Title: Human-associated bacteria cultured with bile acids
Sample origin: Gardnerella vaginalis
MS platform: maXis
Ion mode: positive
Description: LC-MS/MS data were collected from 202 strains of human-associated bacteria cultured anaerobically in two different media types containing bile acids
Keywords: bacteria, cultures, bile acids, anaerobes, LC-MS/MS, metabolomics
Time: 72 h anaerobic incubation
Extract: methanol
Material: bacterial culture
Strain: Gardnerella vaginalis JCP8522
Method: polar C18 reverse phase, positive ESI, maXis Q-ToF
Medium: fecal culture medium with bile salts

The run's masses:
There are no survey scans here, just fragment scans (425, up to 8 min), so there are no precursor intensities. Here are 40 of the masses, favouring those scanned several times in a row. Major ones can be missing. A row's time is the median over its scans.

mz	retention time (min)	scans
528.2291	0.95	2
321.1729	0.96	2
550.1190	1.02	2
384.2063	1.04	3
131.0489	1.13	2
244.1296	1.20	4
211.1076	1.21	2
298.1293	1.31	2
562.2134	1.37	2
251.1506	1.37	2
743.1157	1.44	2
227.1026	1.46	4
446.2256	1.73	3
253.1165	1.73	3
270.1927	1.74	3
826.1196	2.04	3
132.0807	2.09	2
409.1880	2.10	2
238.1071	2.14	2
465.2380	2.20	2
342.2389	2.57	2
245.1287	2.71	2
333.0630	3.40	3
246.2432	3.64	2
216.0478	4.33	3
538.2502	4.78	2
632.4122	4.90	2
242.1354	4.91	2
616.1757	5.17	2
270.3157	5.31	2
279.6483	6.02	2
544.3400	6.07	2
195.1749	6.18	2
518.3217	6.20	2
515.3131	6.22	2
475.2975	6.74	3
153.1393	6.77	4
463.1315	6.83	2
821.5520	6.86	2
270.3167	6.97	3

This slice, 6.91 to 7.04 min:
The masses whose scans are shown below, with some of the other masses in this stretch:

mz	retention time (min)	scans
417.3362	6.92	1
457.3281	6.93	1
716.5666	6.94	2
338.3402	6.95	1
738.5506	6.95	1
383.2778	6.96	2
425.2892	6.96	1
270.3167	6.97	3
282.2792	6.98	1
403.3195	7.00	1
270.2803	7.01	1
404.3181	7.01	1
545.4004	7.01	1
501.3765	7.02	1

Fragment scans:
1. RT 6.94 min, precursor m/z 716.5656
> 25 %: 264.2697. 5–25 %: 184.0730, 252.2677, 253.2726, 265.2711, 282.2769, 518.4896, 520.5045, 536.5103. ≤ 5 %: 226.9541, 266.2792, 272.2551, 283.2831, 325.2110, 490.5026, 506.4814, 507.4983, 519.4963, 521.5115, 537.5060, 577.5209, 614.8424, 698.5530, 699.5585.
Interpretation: Tentatively the lipid HexCer 34:1;O3 (C40H77NO9, [M+H]+). This scan alone may not settle the call. Estimated probability 0.67.
Peaks: 264.2697: C18H34N+; 252.2677: C17H34N+

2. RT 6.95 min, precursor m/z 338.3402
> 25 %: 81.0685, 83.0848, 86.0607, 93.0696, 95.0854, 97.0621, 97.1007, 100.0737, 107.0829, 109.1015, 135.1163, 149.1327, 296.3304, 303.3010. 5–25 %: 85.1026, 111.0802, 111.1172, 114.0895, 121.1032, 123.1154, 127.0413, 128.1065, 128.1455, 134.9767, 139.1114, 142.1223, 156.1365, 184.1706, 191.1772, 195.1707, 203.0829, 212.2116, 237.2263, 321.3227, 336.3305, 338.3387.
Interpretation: Best ion formula, uncertain: C22H44NO+. Estimated probability 0.66.
Peaks: 338.3387: C22H44NO+ (precursor); 296.3304: C20H42N+ loss of C2H2O; 184.1706: C11H22NO+ loss of C11H22; 149.1327: C11H17+; 142.1223: C8H16NO+ loss of C14H28; 139.1114: C9H15O+ loss of C13H29N; 135.1163: C10H15+; 128.1065: C7H14NO+; 111.1172: C8H15+; 111.0802: C7H11O+; 109.1015: C8H13+; 97.1007: C7H13+; 95.0854: C7H11+; 93.0696: C7H9+; 86.0607: C4H8NO+; 83.0848: C6H11+

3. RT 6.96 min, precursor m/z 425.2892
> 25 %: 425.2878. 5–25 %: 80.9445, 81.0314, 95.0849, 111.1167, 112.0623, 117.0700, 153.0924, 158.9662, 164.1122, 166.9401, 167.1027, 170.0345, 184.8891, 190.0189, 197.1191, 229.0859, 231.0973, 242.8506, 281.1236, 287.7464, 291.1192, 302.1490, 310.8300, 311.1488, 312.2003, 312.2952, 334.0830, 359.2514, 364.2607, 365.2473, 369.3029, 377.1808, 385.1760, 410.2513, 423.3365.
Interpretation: Best ion formula, uncertain: C22H42NaO6+. This scan alone may not settle the call.

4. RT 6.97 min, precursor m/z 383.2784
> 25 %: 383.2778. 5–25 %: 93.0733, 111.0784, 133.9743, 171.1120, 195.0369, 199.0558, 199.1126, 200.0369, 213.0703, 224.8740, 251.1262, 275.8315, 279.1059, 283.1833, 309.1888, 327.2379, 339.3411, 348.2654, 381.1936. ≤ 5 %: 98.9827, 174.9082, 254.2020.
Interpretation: Best ion formula, uncertain: C22H39O5+. This scan alone may not settle the call.

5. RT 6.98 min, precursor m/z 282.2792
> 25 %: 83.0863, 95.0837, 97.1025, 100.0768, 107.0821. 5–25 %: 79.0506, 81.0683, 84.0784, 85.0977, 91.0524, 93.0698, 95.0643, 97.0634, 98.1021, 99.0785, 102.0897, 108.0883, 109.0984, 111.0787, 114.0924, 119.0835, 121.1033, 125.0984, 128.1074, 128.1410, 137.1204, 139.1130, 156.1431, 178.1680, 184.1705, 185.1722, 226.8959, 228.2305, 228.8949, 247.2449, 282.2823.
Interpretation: Ion formula C18H36NO+; adduct and structure open. Possibly formed in the source.

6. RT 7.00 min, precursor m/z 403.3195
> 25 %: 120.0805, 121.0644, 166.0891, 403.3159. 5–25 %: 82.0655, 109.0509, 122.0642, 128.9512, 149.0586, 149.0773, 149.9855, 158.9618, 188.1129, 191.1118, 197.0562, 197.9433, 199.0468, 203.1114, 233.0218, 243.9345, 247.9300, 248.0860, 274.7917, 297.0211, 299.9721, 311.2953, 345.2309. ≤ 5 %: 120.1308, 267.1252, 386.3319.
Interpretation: Low-mass fragments fit 120.0805 C8H10N+, 82.0655 C5H8N+. Formula: undetermined. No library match.

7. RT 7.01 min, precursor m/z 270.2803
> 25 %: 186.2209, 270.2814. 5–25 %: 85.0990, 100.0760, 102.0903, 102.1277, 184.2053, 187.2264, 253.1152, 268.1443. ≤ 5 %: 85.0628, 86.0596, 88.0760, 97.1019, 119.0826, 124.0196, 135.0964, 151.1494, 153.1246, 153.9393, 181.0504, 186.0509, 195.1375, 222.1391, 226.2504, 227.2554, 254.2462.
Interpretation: Ion C17H36NO+, likely [M+H]+ of C17H35NO; structure open. This scan alone may not settle the call. Estimated probability 0.84.
Chance of each structure for C17H35NO [M+H]+: N-dodecylpentanamide, CCCCCCCCCCCCNC(=O)CCCC, p=0.15; N-hexylundecanamide, CCCCCCCCCCC(=O)NCCCCCC, p=0.04; N-dodecyl-3-methylbutanamide, CCCCCCCCCCCCNC(=O)CC(C)C, p=0.03; none of these, p=0.78
Peaks: 270.2814: C17H36NO+ (precursor); 186.2209: C12H28N+ loss of C5H8O; 184.2053: C12H26N+ loss of C5H10O; 102.1277: C6H16N+ loss of C11H20O; 100.0760: C5H10NO+ loss of C12H26; 97.1019: C7H13+ loss of C10H23NO; 86.0596: C4H8NO+ loss of C13H28

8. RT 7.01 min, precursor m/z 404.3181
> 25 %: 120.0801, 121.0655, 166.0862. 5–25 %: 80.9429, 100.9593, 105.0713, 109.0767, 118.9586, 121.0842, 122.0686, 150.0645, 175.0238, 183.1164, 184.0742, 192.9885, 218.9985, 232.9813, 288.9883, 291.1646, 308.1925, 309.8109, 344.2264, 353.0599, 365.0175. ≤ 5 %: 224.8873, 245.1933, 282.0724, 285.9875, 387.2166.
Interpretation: Tentatively Phe-C16:0, CCCCCCCCCCCCCCCC(=O)NC(Cc1ccccc1)C(=O)O or a related isomer (C25H41NO3, [M+H]+). Estimated probability 0.56.
Chance of each structure for C25H41NO3 [M+H]+: Phe-C16:0, CCCCCCCCCCCCCCCC(=O)NC(Cc1ccccc1)C(=O)O, p=0.47; PABA-C18:0, CCCCCCCCCCCCCCCCCC(=O)Nc1ccc(C(=O)O)cc1, p=0.04; none of these, p=0.49
Peaks: 183.1164: C14H15+; 166.0862: C9H12NO2+; 121.0655: C8H9O+; 120.0801: C8H10N+

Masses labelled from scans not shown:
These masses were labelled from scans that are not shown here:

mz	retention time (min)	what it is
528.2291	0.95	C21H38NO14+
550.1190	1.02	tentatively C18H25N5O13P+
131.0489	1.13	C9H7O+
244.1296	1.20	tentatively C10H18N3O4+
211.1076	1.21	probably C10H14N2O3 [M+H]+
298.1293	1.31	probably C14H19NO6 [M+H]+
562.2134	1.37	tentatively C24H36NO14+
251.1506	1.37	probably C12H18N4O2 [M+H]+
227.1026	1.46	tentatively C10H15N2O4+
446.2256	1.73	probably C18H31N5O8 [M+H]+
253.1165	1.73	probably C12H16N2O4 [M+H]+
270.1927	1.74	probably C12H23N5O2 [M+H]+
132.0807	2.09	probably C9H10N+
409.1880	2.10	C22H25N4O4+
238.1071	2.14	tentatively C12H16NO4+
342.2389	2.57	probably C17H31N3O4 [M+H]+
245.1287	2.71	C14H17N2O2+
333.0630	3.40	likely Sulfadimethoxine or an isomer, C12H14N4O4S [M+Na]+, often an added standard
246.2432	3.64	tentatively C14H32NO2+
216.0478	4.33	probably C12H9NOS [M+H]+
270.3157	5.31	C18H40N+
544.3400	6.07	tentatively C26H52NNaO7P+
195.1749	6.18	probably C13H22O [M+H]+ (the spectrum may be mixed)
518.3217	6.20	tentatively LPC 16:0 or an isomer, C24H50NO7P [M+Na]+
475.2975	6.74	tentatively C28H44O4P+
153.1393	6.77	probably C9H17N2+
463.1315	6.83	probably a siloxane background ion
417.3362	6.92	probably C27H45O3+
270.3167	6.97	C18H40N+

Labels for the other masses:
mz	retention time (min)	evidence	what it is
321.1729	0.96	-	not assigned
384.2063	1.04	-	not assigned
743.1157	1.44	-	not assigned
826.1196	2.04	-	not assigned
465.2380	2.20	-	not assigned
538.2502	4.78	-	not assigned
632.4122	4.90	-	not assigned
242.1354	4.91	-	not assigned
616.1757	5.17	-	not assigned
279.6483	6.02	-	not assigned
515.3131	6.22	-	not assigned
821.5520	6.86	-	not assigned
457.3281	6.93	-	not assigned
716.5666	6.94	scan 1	tentatively HexCer 34:1;O3, C40H77NO9 [M+H]+
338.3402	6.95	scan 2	tentatively C22H44NO+
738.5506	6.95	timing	probably [M+Na]+ of the molecule that gives 716.5666 (tentatively HexCer 34:1;O3)
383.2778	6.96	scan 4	tentatively C22H39O5+
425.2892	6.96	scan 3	tentatively C22H42NaO6+
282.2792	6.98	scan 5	probably C18H36NO+
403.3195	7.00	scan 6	not assigned
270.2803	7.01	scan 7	probably C17H35NO [M+H]+
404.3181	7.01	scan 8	tentatively Phe-C16:0 or an isomer, C25H41NO3 [M+H]+
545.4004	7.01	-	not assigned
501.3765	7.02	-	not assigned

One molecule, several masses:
- At 6.94 min, 2 masses probably come from one molecule, tentatively HexCer 34:1;O3 (C40H77NO9): 716.5666 [M+H]+ and 738.5506 [M+Na]+.